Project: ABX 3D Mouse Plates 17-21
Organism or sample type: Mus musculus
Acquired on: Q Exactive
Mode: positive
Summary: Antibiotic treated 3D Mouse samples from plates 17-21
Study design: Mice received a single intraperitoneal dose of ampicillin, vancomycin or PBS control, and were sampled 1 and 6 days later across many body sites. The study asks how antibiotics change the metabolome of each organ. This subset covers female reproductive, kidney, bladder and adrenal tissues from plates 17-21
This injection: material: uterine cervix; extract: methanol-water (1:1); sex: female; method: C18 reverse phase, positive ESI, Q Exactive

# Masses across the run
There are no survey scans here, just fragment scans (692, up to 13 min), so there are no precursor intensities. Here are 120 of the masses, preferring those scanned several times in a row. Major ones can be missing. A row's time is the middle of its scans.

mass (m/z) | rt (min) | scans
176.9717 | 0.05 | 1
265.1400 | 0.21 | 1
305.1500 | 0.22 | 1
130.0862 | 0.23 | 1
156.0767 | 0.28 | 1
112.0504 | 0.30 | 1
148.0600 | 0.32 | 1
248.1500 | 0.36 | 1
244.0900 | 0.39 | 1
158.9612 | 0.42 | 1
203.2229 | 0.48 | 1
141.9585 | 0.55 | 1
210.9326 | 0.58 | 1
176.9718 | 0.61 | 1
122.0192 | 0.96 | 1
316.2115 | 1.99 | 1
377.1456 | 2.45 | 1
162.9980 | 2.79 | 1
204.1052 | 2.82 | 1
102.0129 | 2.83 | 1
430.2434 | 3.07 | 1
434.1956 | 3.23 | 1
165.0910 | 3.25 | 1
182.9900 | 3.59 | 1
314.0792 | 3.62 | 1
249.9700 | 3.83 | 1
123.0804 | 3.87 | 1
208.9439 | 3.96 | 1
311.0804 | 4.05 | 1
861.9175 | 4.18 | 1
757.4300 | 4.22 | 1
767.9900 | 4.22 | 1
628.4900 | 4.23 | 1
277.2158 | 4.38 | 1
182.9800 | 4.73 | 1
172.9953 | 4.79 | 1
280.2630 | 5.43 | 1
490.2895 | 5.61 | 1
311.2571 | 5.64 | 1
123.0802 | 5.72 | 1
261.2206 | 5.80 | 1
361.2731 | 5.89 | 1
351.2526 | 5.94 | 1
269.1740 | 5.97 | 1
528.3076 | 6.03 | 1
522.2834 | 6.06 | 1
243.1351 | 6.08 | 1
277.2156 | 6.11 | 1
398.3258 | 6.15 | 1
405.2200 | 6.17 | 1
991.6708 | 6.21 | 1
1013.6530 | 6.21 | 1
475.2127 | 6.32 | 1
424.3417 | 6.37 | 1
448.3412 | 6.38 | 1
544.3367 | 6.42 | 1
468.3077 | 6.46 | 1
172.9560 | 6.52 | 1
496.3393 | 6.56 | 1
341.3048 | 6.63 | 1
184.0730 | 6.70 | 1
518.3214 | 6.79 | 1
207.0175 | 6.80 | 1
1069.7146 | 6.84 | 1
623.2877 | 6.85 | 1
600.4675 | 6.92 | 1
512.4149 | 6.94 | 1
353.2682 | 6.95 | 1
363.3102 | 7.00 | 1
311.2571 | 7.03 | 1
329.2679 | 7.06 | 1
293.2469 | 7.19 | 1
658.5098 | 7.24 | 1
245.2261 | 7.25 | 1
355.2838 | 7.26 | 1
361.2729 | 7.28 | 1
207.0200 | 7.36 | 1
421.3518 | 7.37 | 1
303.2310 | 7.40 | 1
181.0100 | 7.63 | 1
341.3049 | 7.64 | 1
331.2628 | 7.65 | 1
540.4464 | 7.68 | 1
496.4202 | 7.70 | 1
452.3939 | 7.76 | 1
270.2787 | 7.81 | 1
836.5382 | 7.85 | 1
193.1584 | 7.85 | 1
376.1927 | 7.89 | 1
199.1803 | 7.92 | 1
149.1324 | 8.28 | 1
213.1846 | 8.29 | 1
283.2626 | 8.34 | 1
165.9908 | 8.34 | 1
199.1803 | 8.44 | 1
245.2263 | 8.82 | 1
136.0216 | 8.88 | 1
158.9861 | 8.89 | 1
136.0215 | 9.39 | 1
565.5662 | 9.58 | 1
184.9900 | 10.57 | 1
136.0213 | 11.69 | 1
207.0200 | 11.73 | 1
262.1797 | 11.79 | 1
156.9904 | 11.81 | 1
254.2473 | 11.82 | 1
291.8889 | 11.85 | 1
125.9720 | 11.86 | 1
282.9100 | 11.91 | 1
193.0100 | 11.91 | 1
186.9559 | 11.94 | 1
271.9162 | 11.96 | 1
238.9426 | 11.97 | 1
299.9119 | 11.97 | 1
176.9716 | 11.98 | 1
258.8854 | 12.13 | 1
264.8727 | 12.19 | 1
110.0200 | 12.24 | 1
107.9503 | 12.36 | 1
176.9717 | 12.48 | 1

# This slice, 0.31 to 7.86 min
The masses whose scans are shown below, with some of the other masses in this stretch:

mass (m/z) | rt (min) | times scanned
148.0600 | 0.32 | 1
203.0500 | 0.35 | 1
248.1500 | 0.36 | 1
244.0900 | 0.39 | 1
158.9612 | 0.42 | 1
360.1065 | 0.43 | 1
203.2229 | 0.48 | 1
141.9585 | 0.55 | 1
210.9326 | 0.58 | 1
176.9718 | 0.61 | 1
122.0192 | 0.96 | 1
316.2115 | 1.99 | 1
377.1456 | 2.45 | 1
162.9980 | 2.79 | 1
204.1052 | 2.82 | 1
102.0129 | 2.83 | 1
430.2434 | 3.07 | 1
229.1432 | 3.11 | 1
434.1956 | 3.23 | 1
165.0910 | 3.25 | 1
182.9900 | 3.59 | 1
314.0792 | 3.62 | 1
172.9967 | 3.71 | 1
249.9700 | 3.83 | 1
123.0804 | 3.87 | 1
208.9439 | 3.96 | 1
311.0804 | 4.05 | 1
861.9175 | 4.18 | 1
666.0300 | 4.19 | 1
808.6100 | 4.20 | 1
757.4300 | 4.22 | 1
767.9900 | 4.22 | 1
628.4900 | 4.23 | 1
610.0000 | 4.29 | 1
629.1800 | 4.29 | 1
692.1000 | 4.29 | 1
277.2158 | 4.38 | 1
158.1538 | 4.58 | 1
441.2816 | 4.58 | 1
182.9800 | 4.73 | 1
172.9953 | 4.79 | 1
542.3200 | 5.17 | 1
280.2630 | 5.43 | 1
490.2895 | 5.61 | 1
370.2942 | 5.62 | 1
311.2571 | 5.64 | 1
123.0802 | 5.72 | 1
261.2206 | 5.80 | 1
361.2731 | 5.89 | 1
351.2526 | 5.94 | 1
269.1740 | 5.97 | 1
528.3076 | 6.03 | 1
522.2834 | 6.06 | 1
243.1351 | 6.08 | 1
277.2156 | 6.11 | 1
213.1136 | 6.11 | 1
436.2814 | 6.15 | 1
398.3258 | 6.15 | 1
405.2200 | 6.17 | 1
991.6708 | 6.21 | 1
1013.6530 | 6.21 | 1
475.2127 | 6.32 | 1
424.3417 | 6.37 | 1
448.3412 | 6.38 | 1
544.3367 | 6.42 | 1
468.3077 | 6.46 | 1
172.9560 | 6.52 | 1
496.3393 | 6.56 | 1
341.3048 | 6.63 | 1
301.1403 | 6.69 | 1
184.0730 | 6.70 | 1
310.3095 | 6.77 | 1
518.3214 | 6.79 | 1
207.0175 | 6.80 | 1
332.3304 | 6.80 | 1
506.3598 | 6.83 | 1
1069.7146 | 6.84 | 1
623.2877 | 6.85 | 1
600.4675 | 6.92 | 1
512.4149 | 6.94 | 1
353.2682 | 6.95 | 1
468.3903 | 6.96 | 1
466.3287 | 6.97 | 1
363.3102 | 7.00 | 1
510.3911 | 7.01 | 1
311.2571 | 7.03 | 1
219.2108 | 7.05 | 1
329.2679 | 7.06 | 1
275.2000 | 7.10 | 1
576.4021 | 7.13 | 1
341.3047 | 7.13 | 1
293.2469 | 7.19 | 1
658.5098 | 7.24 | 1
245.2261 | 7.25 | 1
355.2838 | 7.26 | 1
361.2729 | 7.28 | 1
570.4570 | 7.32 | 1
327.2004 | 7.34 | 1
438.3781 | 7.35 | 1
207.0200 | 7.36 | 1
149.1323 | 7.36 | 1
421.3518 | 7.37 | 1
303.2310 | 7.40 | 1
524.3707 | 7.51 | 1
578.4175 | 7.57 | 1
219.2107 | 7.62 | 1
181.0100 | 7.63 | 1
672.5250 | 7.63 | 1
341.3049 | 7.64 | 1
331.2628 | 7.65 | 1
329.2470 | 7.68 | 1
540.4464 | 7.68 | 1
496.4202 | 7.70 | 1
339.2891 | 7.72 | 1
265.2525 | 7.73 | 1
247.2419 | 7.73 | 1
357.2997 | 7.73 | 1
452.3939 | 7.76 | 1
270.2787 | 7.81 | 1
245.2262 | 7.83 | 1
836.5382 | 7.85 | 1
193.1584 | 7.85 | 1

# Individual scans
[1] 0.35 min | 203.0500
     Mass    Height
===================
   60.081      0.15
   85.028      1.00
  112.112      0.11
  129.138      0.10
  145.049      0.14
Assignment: Fragments with one fitting formula: 85.028 C4H5O2+, 60.081 C3H10N+. Often a marker: 85.028 (the acylcarnitine marker); isomers are possible.

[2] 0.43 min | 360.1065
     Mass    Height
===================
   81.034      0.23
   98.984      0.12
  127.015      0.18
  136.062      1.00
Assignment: Tentatively CCOP(=O)(O)OCC1OC(n2cnc3c(N)ncnc32)CC1O or a related isomer (C12H18N5O6P, [M+H]+). Confidence 0.51. Class: Purine nucleotides.
Candidates for C12H18N5O6P [M+H]+, with the chance of each:
- CCOP(=O)(O)OCC1OC(n2cnc3c(N)ncnc32)CC1O: 23%
- CCOP(=O)(O)OC1CC(n2cnc3c(N)ncnc32)OC1CO: 15%
- other: 62%
Peaks:
- 136.062 C5H6N5+
- 127.015 C2H8O4P+
- 98.984 H4O4P+
- 81.034 C5H5O+

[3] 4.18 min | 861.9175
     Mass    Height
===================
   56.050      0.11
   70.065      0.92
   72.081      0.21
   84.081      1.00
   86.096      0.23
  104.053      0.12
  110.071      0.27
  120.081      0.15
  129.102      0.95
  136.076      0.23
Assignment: Fragments with one fitting formula: 136.076 C8H10NO+, 129.102 C6H13N2O+, 120.081 C8H10N+, 110.071 C5H8N3+, 86.096 C5H12N+, 84.081 C5H10N+, 72.081 C4H10N+, 70.065 C4H8N+, 56.050 C3H6N+. Often a marker: 136.076 (tyrosine immonium), 120.081 (phenylalanine immonium), 110.071 (histidine immonium); isomers are possible.

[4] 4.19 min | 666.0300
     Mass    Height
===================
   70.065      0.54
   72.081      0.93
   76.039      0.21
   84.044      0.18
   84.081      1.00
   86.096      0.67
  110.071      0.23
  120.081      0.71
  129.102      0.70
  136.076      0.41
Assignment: Fragments with one fitting formula: 136.076 C8H10NO+, 129.102 C6H13N2O+, 120.081 C8H10N+, 110.071 C5H8N3+, 86.096 C5H12N+, 84.081 C5H10N+, 84.044 C4H6NO+, 76.039 C2H6NO2+, 72.081 C4H10N+, 70.065 C4H8N+. Often a marker: 136.076 (tyrosine immonium), 120.081 (phenylalanine immonium), 110.071 (histidine immonium); isomers are possible.

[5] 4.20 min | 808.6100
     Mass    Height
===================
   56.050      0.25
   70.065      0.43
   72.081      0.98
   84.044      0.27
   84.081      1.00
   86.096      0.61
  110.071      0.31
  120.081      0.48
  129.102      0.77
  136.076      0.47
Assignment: Fragments with one fitting formula: 136.076 C8H10NO+, 129.102 C6H13N2O+, 120.081 C8H10N+, 110.071 C5H8N3+, 86.096 C5H12N+, 84.081 C5H10N+, 84.044 C4H6NO+, 72.081 C4H10N+, 70.065 C4H8N+, 56.050 C3H6N+. Often a marker: 136.076 (tyrosine immonium), 120.081 (phenylalanine immonium), 110.071 (histidine immonium); isomers are possible.

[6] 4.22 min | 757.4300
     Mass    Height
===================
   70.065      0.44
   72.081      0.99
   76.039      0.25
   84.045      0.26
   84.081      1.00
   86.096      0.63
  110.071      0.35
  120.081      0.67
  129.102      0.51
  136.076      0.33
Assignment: Fragments with one fitting formula: 136.076 C8H10NO+, 129.102 C6H13N2O+, 120.081 C8H10N+, 110.071 C5H8N3+, 86.096 C5H12N+, 84.081 C5H10N+, 84.045 C4H6NO+, 76.039 C2H6NO2+, 72.081 C4H10N+, 70.065 C4H8N+. Often a marker: 136.076 (tyrosine immonium), 120.081 (phenylalanine immonium), 110.071 (histidine immonium); isomers are possible.

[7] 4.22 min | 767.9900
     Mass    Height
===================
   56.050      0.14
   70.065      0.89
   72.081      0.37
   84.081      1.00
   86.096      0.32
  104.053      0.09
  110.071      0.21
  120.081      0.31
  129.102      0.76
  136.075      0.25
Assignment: Fragments with one fitting formula: 136.075 C8H10NO+, 129.102 C6H13N2O+, 120.081 C8H10N+, 110.071 C5H8N3+, 86.096 C5H12N+, 84.081 C5H10N+, 72.081 C4H10N+, 70.065 C4H8N+, 56.050 C3H6N+. Often a marker: 136.075 (tyrosine immonium), 120.081 (phenylalanine immonium), 110.071 (histidine immonium); isomers are possible.

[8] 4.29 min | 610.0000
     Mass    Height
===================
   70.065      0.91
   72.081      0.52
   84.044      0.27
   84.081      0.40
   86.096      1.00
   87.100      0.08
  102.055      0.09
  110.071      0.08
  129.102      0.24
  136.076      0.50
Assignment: Fragments with one fitting formula: 136.076 C8H10NO+, 129.102 C6H13N2O+, 110.071 C5H8N3+, 102.055 C4H8NO2+, 86.096 C5H12N+, 84.081 C5H10N+, 84.044 C4H6NO+, 72.081 C4H10N+, 70.065 C4H8N+. Often a marker: 136.076 (tyrosine immonium), 86.096 (leucine or isoleucine immonium), 84.081 (lysine or pipecolate immonium); isomers are possible.

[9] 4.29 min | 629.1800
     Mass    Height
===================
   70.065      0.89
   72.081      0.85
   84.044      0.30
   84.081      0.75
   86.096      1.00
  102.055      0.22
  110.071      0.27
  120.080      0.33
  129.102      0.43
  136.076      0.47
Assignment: Fragments with one fitting formula: 136.076 C8H10NO+, 129.102 C6H13N2O+, 120.080 C8H10N+, 110.071 C5H8N3+, 102.055 C4H8NO2+, 86.096 C5H12N+, 84.081 C5H10N+, 84.044 C4H6NO+, 72.081 C4H10N+, 70.065 C4H8N+. Often a marker: 136.076 (tyrosine immonium), 120.080 (phenylalanine immonium), 110.071 (histidine immonium); isomers are possible.

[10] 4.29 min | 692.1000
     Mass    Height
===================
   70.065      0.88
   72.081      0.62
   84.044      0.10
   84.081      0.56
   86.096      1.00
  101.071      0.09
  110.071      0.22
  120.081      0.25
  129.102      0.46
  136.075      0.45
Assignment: Fragments with one fitting formula: 136.075 C8H10NO+, 129.102 C6H13N2O+, 120.081 C8H10N+, 110.071 C5H8N3+, 101.071 C4H9N2O+, 86.096 C5H12N+, 84.081 C5H10N+, 84.044 C4H6NO+, 72.081 C4H10N+, 70.065 C4H8N+. Often a marker: 136.075 (tyrosine immonium), 120.081 (phenylalanine immonium), 110.071 (histidine immonium); isomers are possible.

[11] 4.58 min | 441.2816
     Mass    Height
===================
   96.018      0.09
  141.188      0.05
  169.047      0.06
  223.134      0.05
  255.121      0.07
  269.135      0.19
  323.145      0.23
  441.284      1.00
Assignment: Candidate ion formulas, none certain: C22H42NaO7+, score 0.12.

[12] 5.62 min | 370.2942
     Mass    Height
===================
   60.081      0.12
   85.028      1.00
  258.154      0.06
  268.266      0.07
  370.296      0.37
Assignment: C21H40NO4+; most likely C21H40NO4 as [M]+. No structure assigned. Confidence 0.79. Class: Fatty Acyls.
Peaks:
- 370.296 C21H40NO4+ (precursor)
- 85.028 C4H5O2+
- 60.081 C3H10N+

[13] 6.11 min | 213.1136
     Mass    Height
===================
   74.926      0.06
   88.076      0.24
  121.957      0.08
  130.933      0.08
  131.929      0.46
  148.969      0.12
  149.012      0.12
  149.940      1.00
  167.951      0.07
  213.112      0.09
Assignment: Likely inorganic or metal-containing ion. Confidence 0.80.

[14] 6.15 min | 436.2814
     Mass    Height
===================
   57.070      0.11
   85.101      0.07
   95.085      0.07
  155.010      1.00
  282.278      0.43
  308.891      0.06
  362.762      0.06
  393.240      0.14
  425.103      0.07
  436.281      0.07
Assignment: Probably LPE 16:0, C21H44NO7P, as [M+H-H2O]+. Confidence 0.71.
Peaks:
- 436.281 C21H43NO6P+ (precursor)
- 393.240 C19H38O6P+ loss of C2H5N
- 282.278 C18H36NO+ loss of C3H7O5P
- 155.010 C3H8O5P+
- 95.085 C7H11+
- 85.101 C6H13+
- 57.070 C4H9+

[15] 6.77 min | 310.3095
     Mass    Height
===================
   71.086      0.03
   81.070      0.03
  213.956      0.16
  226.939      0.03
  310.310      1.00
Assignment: Best ion formula, uncertain: C20H40NO+.

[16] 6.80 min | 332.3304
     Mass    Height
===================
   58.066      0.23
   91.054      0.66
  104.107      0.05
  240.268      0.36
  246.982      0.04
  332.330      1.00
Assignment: [M]+ of C23H42N: Benzyl-dimethyl-tetradecylammonium, CCCCCCCCCCCCCC[N+](C)(C)Cc1ccccc1, or an isomer much like it. Confidence 0.95. Class: Benzene and substituted derivatives.
Peaks:
- 332.330 C23H42N+ (precursor)
- 240.268 C16H34N+ loss of C7H8
- 91.054 C7H7+
- 58.066 C3H8N+

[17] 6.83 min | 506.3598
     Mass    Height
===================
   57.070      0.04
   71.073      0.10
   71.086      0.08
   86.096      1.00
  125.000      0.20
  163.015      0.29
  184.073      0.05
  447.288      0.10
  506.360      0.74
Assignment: The ion is C26H53NO6P+. Confidence 1.00. Class: Glycerophospholipids.
Peaks:
- 506.360 C26H53NO6P+ (precursor)
- 447.288 C23H44O6P+ loss of C3H9N
- 184.073 C5H15NO4P+
- 163.015 C5H8O4P+
- 125.000 C2H6O4P+
- 86.096 C5H12N+
- 71.086 C5H11+
- 57.070 C4H9+

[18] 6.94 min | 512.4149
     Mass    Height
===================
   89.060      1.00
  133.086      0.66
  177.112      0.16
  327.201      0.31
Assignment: C26H58NO8+; most likely C26H54O8 as [M+NH4]+. No structure assigned. Confidence 0.96. Class: Organooxygen compounds.
Peaks:
- 327.201 C14H31O8+ loss of C12H27N
- 177.112 C8H17O4+
- 133.086 C6H13O3+
- 89.060 C4H9O2+

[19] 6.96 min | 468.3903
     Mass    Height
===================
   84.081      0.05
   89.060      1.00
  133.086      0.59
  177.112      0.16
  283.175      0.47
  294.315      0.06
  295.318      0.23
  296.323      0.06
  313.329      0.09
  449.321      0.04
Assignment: C24H54NO7+; most likely C24H50O7 as [M+NH4]+. No structure assigned. Confidence 0.90.
Candidates for C24H50O7 [M+NH4]+, with the chance of each:
- Hexaethylene glycol monododecyl ether, CCCCCCCCCCCCOCCOCCOCCOCCOCCOCCO: 15%
- CCCCCCCCCCC(C)OCCOCCOCCOCCOCCOCCO (in silico): 5%
- CCCCCCCC(CCCC)OCCOCCOCCOCCOCCOCCO: 4%
- other: 76%
Peaks:
- 283.175 C12H27O7+ loss of C12H27N

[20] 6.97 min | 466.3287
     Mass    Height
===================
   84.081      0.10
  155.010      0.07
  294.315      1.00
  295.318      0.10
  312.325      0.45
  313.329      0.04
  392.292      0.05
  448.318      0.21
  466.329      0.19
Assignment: C23H49NO6P+; most likely C23H48NO6P as [M+H]+. No structure assigned. Confidence 0.96.
Peaks:
- 466.329 C23H49NO6P+ (precursor)
- 448.318 C23H47NO5P+ loss of H2O
- 392.292 C20H43NO4P+ loss of C3H6O2
- 312.325 C20H42NO+ loss of C3H7O5P
- 294.315 C20H40N+ loss of C3H9O6P
- 155.010 C3H8O5P+
- 84.081 C5H10N+

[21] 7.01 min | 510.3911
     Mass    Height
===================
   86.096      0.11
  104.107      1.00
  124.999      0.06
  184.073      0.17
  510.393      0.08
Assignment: C26H56NO6P, seen as [M+H]+: LPC O-18:0. (ether lysophosphatidylcholine).
Peaks:
- 510.393 C26H57NO6P+ (precursor)
- 184.073 C5H15NO4P+
- 124.999 C2H6O4P+
- 104.107 C5H14NO+
- 86.096 C5H12N+

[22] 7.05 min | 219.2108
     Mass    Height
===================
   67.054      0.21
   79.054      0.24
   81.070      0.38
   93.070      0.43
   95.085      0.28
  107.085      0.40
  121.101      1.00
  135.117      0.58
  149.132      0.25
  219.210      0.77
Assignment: The ion is C16H27+. Confidence 1.00.
Peaks:
- 219.210 C16H27+ (precursor)
- 149.132 C11H17+ loss of C5H10
- 135.117 C10H15+ loss of C6H12
- 121.101 C9H13+ loss of C7H14
- 107.085 C8H11+ loss of C8H16
- 95.085 C7H11+ loss of C9H16
- 93.070 C7H9+ loss of C9H18
- 81.070 C6H9+ loss of C10H18
- 79.054 C6H7+ loss of C10H20
- 67.054 C5H7+ loss of C11H20

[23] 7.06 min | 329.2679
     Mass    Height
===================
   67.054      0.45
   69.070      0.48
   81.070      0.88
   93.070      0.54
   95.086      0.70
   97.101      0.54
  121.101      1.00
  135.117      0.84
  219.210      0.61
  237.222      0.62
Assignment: Lipid MG 16:1 (C19H36O4, [M+H]+); chains and positions are not fixed. Confidence 0.97.
Peaks:
- 237.222 C16H29O+ loss of C3H8O3
- 219.210 C16H27+
- 135.117 C10H15+
- 121.101 C9H13+
- 97.101 C7H13+
- 95.086 C7H11+
- 93.070 C7H9+
- 81.070 C6H9+
- 69.070 C5H9+
- 67.054 C5H7+

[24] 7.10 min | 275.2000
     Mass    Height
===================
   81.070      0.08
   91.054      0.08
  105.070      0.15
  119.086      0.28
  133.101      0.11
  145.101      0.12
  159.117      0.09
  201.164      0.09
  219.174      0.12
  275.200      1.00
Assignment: The ion is C18H27O2+. Confidence 0.97.
Candidates for C18H26O2 [M+H]+, with the chance of each:
- [(E,6S)-2-methyl-6-(4-methylphenyl)hept-2-enyl] propanoate, CCC(=O)OCC(C)=CCCC(C)c1ccc(C)cc1: 14%
- other: 86%
Peaks:
- 275.200 C18H27O2+ (precursor)
- 219.174 C15H23O+ loss of C3H4O
- 201.164 C15H21+ loss of C3H6O2
- 159.117 C12H15+ loss of C6H12O2
- 145.101 C11H13+ loss of C7H14O2
- 133.101 C10H13+ loss of C8H14O2
- 119.086 C9H11+ loss of C9H16O2
- 105.070 C8H9+ loss of C10H18O2
- 91.054 C7H7+ loss of C11H20O2
- 81.070 C6H9+ loss of C12H18O2

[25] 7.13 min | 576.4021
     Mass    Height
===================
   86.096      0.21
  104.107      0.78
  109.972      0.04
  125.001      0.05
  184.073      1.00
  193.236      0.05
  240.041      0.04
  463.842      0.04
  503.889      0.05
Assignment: [M+H]+ of LPC 22:2, C30H58NO7P (rule-based lipid annotation).
Peaks:
- 240.041 C10H11NO4P+
- 184.073 C5H15NO4P+
- 125.001 C2H6O4P+
- 104.107 C5H14NO+
- 86.096 C5H12N+

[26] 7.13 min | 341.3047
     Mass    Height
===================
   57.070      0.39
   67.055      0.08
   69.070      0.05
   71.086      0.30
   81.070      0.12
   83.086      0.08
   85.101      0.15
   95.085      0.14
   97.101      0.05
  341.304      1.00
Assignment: The ion is C21H41O3+. Confidence 1.00. Class: Glycerolipids.
Peaks:
- 341.304 C21H41O3+ (precursor)
- 97.101 C7H13+
- 95.085 C7H11+
- 85.101 C6H13+
- 83.086 C6H11+
- 81.070 C6H9+
- 71.086 C5H11+
- 69.070 C5H9+
- 67.055 C5H7+
- 57.070 C4H9+

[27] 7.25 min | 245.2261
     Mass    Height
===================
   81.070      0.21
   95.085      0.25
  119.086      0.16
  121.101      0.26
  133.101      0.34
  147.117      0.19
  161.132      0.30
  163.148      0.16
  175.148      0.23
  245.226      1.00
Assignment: The ion is C18H29+. Confidence 1.00.
Peaks:
- 245.226 C18H29+ (precursor)
- 175.148 C13H19+ loss of C5H10
- 163.148 C12H19+ loss of C6H10
- 161.132 C12H17+ loss of C6H12
- 147.117 C11H15+ loss of C7H14
- 133.101 C10H13+ loss of C8H16
- 121.101 C9H13+ loss of C9H16
- 119.086 C9H11+ loss of C9H18
- 95.085 C7H11+ loss of C11H18
- 81.070 C6H9+ loss of C12H20

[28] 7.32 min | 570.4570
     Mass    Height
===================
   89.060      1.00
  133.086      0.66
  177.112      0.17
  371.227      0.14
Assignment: C29H64NO9+; most likely C29H60O9 as [M+NH4]+. No structure assigned. Confidence 0.96. Class: Organooxygen compounds.
Candidates for C29H60O9 [M+NH4]+, with the chance of each:
- CCCCCCCCCCCC(C)OCCOCCOCCOCCOCCOCCOCCOCCO: 26%
- CCCCCCCCCCCCCOCCOCCOCCOCCOCCOCCOCCOCCO: 14%
- CCCCCCCCCCC(CC)OCCOCCOCCOCCOCCOCCOCCOCCO (in silico): 4%
- CCCCCCC(CCCCCC)OCCOCCOCCOCCOCCOCCOCCOCCO (in silico): 3%
- other: 53%
Peaks:
- 371.227 C16H35O9+ loss of C13H29N
- 177.112 C8H17O4+
- 133.086 C6H13O3+
- 89.060 C4H9O2+

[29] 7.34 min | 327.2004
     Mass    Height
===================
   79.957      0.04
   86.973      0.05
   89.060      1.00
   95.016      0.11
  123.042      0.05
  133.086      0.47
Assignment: Best structure, with high confidence: heptaethylene glycol, OCCOCCOCCOCCOCCOCCOCCO (C14H30O8, [M+H]+). Confidence 0.96. Class: Organooxygen compounds.
Candidates for C14H30O8 [M+H]+, with the chance of each:
- heptaethylene glycol, OCCOCCOCCOCCOCCOCCOCCO: 96%
- other: 4%
Peaks:
- 133.086 C6H13O3+ loss of C8H18O5
- 89.060 C4H9O2+

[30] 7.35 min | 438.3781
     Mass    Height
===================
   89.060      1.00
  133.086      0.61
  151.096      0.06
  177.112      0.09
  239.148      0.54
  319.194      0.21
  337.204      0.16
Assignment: C23H52NO6+; most likely C23H48O6 as [M+NH4]+. No structure assigned. Confidence 0.97. Class: Organooxygen compounds.
Candidates for C23H48O6 [M+NH4]+, with the chance of each:
- 2-[2-[2-[2-(2-tridecoxyethoxy)ethoxy]ethoxy]ethoxy]ethanol, CCCCCCCCCCCCCOCCOCCOCCOCCOCCO: 14%
- CCCCCCCCCCCC(C)OCCOCCOCCOCCOCCO (in silico): 9%
- CCCCCCCC(CCCCC)OCCOCCOCCOCCOCCO: 3%
- other: 74%
Peaks:
- 239.148 C10H23O6+ loss of C13H29N
- 151.096 C6H15O4+

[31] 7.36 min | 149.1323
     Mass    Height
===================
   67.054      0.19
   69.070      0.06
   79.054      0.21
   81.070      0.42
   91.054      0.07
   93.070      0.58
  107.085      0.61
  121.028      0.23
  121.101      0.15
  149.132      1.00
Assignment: The ion is C11H17+. Confidence 1.00.
Peaks:
- 149.132 C11H17+ (precursor)
- 121.101 C9H13+ loss of C2H4
- 107.085 C8H11+ loss of C3H6
- 93.070 C7H9+ loss of C4H8
- 91.054 C7H7+ loss of C4H10
- 81.070 C6H9+ loss of C5H8
- 79.054 C6H7+ loss of C5H10
- 69.070 C5H9+ loss of C6H8
- 67.054 C5H7+ loss of C6H10

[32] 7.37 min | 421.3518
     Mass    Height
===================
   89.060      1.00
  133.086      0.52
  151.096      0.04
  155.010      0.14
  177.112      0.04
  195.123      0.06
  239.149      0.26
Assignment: Elutes with scan 30, and the two masses fit one molecule, C23H48O6, as [M+NH4]+ there and [M+H]+ here. So this ion is probably C23H49O6+.
Candidates for C23H48O6 [M+H]+, with the chance of each:
- 2-[2-[2-[2-(2-tridecoxyethoxy)ethoxy]ethoxy]ethoxy]ethanol, CCCCCCCCCCCCCOCCOCCOCCOCCOCCO: 16%
- CCCCCCCCCCCC(C)OCCOCCOCCOCCOCCO (in silico): 8%
- other: 76%
Peaks:
- 239.149 C10H23O6+ loss of C13H26
- 195.123 C8H19O5+
- 151.096 C6H15O4+

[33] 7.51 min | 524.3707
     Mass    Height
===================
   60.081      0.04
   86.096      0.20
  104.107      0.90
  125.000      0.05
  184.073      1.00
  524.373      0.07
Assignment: lysophosphatidylcholine; LPC 18:0; C26H54NO7P; [M+H]+.
Peaks:
- 524.373 C26H55NO7P+ (precursor)
- 184.073 C5H15NO4P+
- 125.000 C2H6O4P+
- 104.107 C5H14NO+
- 86.096 C5H12N+
- 60.081 C3H10N+

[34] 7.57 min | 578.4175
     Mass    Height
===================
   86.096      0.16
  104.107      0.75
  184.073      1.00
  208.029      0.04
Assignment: Level 3: LPC 22:1 | C30H60NO7P | [M+H]+.
Peaks:
- 184.073 C5H15NO4P+
- 104.107 C5H14NO+
- 86.096 C5H12N+

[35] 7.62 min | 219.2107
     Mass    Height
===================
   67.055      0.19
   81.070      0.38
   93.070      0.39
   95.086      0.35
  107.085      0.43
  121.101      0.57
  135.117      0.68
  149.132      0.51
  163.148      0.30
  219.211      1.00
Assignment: The ion is C16H27+. Confidence 1.00.
Peaks:
- 219.211 C16H27+ (precursor)
- 163.148 C12H19+ loss of C4H8
- 149.132 C11H17+ loss of C5H10
- 135.117 C10H15+ loss of C6H12
- 121.101 C9H13+ loss of C7H14
- 107.085 C8H11+ loss of C8H16
- 95.086 C7H11+ loss of C9H16
- 93.070 C7H9+ loss of C9H18
- 81.070 C6H9+ loss of C10H18
- 67.055 C5H7+ loss of C11H20

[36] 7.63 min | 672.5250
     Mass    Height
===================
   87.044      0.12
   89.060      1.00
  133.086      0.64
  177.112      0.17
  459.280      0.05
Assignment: C34H74NO11+; most likely C34H70O11 as [M+NH4]+. No structure assigned. Confidence 0.91.
Candidates for C34H70O11 [M+NH4]+, with the chance of each:
- CCCCCCCCCCCCCCOCCOCCOCCOCCOCCOCCOCCOCCOCCOCCO: 28%
- CCCCCCCCCCCCC(C)OCCOCCOCCOCCOCCOCCOCCOCCOCCOCCO (in silico): 5%
- other: 67%
Peaks:
- 459.280 C20H43O11+
- 177.112 C8H17O4+
- 133.086 C6H13O3+
- 89.060 C4H9O2+
- 87.044 C4H7O2+

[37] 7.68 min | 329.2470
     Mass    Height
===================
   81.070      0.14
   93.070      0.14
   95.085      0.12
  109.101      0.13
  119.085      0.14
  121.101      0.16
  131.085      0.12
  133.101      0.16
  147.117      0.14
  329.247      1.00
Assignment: The ion is C22H33O2+. Confidence 1.00.
Peaks:
- 329.247 C22H33O2+ (precursor)
- 147.117 C11H15+ loss of C11H18O2
- 133.101 C10H13+ loss of C12H20O2
- 131.085 C10H11+ loss of C12H22O2
- 121.101 C9H13+
- 119.085 C9H11+
- 109.101 C8H13+
- 95.085 C7H11+
- 93.070 C7H9+
- 81.070 C6H9+

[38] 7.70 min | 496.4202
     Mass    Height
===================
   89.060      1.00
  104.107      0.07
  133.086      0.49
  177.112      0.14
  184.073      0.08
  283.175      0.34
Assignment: C26H58NO7+; most likely C26H54O7 as [M+NH4]+. No structure assigned. Confidence 0.90. Class: Organooxygen compounds.
Peaks:
- 283.175 C12H27O7+

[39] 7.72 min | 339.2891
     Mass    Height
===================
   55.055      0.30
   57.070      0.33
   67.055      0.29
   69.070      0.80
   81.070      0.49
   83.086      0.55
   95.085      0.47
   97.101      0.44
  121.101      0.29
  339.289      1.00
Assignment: The ion is C21H39O3+. Confidence 1.00. Class: Glycerolipids.
Peaks:
- 339.289 C21H39O3+ (precursor)
- 121.101 C9H13+
- 97.101 C7H13+
- 95.085 C7H11+
- 83.086 C6H11+
- 81.070 C6H9+
- 69.070 C5H9+
- 67.055 C5H7+
- 57.070 C4H9+
- 55.055 C4H7+

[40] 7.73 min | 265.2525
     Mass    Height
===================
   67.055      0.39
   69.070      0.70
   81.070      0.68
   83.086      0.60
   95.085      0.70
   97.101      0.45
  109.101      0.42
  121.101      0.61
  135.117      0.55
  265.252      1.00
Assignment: The ion is C18H33O+. Confidence 1.00.
Peaks:
- 265.252 C18H33O+ (precursor)
- 135.117 C10H15+ loss of C8H18O
- 121.101 C9H13+ loss of C9H20O
- 109.101 C8H13+ loss of C10H20O
- 97.101 C7H13+ loss of C11H20O
- 95.085 C7H11+ loss of C11H22O
- 83.086 C6H11+ loss of C12H22O
- 81.070 C6H9+ loss of C12H24O
- 69.070 C5H9+ loss of C13H24O
- 67.055 C5H7+ loss of C13H26O

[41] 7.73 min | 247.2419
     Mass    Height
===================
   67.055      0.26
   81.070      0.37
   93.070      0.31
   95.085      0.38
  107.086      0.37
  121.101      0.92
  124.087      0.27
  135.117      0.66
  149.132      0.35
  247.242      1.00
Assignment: The ion is C18H31+. Confidence 1.00.
Peaks:
- 247.242 C18H31+ (precursor)
- 149.132 C11H17+ loss of C7H14
- 135.117 C10H15+ loss of C8H16
- 121.101 C9H13+ loss of C9H18
- 107.086 C8H11+ loss of C10H20
- 95.085 C7H11+ loss of C11H20
- 93.070 C7H9+ loss of C11H22
- 81.070 C6H9+ loss of C12H22
- 67.055 C5H7+ loss of C13H24

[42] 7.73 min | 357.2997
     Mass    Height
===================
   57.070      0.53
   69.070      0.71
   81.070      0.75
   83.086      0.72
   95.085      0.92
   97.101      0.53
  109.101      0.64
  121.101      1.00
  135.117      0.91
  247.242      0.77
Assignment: Tentatively the lipid MG 18:1 (C21H40O4, [M+H]+). Confidence 0.51.
Peaks:
- 247.242 C18H31+
- 135.117 C10H15+
- 121.101 C9H13+
- 109.101 C8H13+
- 97.101 C7H13+
- 95.085 C7H11+
- 83.086 C6H11+
- 81.070 C6H9+
- 69.070 C5H9+
- 57.070 C4H9+

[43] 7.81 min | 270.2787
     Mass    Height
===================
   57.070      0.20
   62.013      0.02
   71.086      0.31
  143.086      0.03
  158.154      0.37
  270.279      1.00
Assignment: C17H36NO+; most likely C17H35NO as [M+H]+. No structure assigned. Confidence 0.97.
Candidates for C17H35NO [M+H]+, with the chance of each:
- N,N-bis(2-ethylhexyl)formamide, CCCCC(CC)CN(C=O)CC(CC)CCCC: 28%
- N,N-dioctylformamide, CCCCCCCCN(C=O)CCCCCCCC: 6%
- N-octylnonanamide, CCCCCCCCNC(=O)CCCCCCCC: 4%
- other: 62%
Peaks:
- 270.279 C17H36NO+ (precursor)
- 158.154 C9H20NO+ loss of C8H16
- 71.086 C5H11+ loss of C12H25NO
- 57.070 C4H9+

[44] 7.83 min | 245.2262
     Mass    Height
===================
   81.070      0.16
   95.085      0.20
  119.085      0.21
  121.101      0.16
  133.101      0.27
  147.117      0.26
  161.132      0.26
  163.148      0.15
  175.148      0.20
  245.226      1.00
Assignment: The ion is C18H29+. Confidence 1.00.
Peaks:
- 245.226 C18H29+ (precursor)
- 175.148 C13H19+ loss of C5H10
- 163.148 C12H19+ loss of C6H10
- 161.132 C12H17+ loss of C6H12
- 147.117 C11H15+ loss of C7H14
- 133.101 C10H13+ loss of C8H16
- 121.101 C9H13+ loss of C9H16
- 119.085 C9H11+ loss of C9H18
- 95.085 C7H11+ loss of C11H18
- 81.070 C6H9+ loss of C12H20

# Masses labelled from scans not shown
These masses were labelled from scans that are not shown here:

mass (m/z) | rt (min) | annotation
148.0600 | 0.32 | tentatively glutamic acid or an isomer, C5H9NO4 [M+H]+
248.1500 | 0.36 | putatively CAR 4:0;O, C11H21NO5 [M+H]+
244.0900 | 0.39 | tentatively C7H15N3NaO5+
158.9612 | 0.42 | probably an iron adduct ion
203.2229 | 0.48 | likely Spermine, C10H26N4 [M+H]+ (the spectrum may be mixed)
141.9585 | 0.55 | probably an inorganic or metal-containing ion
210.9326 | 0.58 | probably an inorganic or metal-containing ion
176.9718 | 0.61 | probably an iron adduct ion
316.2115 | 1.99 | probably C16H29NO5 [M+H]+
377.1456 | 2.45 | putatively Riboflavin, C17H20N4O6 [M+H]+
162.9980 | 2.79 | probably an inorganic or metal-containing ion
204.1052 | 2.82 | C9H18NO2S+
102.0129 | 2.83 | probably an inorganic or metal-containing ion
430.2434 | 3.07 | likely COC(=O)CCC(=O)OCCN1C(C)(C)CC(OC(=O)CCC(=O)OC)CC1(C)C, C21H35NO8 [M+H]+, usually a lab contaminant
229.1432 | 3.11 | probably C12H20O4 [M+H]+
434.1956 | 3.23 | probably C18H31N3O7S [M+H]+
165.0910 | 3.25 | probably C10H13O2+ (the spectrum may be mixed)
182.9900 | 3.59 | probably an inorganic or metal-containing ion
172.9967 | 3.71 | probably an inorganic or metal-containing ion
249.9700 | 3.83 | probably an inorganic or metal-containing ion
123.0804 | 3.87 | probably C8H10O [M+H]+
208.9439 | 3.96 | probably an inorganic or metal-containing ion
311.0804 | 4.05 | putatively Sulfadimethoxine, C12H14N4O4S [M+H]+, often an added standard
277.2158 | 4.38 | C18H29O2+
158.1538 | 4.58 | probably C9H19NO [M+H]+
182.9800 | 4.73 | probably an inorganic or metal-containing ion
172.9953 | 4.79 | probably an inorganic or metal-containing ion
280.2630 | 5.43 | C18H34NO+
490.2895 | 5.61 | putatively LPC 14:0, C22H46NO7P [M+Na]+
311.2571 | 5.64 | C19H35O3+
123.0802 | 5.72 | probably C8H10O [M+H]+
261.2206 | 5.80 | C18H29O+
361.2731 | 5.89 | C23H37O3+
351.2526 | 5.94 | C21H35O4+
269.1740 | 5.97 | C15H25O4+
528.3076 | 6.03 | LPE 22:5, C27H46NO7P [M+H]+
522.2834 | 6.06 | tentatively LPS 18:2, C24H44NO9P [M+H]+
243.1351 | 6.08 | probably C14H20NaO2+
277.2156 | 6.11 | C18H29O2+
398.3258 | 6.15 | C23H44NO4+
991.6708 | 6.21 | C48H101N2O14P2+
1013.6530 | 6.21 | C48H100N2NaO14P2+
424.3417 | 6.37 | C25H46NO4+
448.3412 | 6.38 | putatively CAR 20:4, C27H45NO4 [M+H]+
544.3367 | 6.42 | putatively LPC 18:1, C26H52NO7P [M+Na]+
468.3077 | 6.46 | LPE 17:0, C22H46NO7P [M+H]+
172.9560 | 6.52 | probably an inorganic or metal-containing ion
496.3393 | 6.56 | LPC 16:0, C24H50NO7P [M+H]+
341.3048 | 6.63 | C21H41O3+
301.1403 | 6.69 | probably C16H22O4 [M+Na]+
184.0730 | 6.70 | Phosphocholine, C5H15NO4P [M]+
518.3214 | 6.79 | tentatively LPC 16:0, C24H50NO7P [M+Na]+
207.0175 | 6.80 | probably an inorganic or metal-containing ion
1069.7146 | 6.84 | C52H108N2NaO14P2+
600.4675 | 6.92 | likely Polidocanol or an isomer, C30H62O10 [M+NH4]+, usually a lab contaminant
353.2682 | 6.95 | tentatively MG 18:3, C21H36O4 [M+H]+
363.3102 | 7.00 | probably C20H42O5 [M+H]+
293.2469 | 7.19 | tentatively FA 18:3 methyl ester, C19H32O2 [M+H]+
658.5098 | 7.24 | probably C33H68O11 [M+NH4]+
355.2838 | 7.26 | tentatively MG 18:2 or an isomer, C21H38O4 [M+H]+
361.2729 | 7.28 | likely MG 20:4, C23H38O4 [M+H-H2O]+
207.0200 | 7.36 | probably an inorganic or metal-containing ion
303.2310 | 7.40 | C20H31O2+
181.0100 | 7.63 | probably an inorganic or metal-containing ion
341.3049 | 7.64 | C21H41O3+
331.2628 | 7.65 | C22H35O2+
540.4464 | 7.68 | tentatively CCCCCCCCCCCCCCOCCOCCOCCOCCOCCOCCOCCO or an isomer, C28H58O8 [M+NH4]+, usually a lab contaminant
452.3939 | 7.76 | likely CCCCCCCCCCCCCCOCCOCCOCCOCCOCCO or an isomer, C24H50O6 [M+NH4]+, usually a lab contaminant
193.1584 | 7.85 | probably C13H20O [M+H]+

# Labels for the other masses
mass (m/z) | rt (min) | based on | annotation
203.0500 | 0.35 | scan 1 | unknown
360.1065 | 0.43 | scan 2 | tentatively CCOP(=O)(O)OCC1OC(n2cnc3c(N)ncnc32)CC1O or an isomer, C12H18N5O6P [M+H]+
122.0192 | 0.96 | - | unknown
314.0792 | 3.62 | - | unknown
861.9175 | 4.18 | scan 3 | unknown
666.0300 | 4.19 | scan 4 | unknown
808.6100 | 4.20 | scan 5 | unknown
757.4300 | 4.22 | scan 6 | unknown
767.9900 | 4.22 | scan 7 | unknown
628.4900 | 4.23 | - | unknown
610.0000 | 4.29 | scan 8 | unknown
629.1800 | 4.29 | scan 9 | unknown
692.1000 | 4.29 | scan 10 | unknown
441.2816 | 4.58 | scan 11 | unknown
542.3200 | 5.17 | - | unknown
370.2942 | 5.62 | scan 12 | probably C21H40NO4 [M]+
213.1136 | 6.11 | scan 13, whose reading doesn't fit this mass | unknown
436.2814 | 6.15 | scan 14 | likely LPE 16:0, C21H44NO7P [M+H-H2O]+
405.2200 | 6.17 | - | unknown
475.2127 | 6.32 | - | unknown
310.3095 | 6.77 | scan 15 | tentatively C20H40NO+
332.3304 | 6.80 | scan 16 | Benzyl-dimethyl-tetradecylammonium or an isomer, C23H42N [M]+, usually a lab contaminant
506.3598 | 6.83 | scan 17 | C26H53NO6P+
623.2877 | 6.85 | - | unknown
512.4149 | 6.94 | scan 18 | probably C26H54O8 [M+NH4]+, in a PEG-type series, so probably a contaminant
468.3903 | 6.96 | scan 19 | probably C24H50O7 [M+NH4]+, in a PEG-type series, so probably a contaminant
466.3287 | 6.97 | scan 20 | probably C23H48NO6P [M+H]+
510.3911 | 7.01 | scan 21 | putatively LPC O-18:0, C26H56NO6P [M+H]+
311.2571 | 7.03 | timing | probably [M+H-H2O]+ of the molecule that gives 329.2679 (MG 16:1)
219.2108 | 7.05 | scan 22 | C16H27+
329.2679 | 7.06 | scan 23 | MG 16:1, C19H36O4 [M+H]+
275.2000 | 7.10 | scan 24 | C18H27O2+
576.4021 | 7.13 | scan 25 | LPC 22:2, C30H58NO7P [M+H]+
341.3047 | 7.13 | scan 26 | C21H41O3+
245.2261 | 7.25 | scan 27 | C18H29+
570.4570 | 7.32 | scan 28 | probably C29H60O9 [M+NH4]+
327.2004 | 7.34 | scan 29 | heptaethylene glycol, C14H30O8 [M+H]+, usually a lab contaminant
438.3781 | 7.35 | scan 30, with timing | probably [M+NH4]+ of the molecule that gives 421.3518 (C23H48O6)
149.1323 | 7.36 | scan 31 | C11H17+
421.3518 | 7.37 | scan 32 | probably C23H48O6 [M+H]+
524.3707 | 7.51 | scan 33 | LPC 18:0, C26H54NO7P [M+H]+
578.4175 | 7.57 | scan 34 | LPC 22:1, C30H60NO7P [M+H]+
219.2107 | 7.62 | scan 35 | C16H27+
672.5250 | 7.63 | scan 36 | probably C34H70O11 [M+NH4]+, in a PEG-type series, so probably a contaminant
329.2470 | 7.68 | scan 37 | C22H33O2+
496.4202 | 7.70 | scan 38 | probably C26H54O7 [M+NH4]+, in a PEG-type series, so probably a contaminant
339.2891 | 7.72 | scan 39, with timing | probably [M+H-H2O]+ of the molecule that gives 357.2997 (tentatively MG 18:1)
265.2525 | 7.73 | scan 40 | C18H33O+
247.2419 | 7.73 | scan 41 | C18H31+
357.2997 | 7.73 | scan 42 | tentatively MG 18:1, C21H40O4 [M+H]+
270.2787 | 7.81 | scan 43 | probably C17H35NO [M+H]+
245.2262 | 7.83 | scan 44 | C18H29+
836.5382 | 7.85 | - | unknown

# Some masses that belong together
- At 7.06 min, 2 masses probably come from one molecule, MG 16:1 (C19H36O4): 329.2679 [M+H]+ and 311.2571 [M+H-H2O]+.
- At 7.37 min, 2 masses probably come from one molecule, C23H48O6: 421.3518 [M+H]+ and 438.3781 [M+NH4]+.
- At 7.73 min, 2 masses probably come from one molecule, tentatively MG 18:1 (C21H40O4): 357.2997 [M+H]+ and 339.2891 [M+H-H2O]+.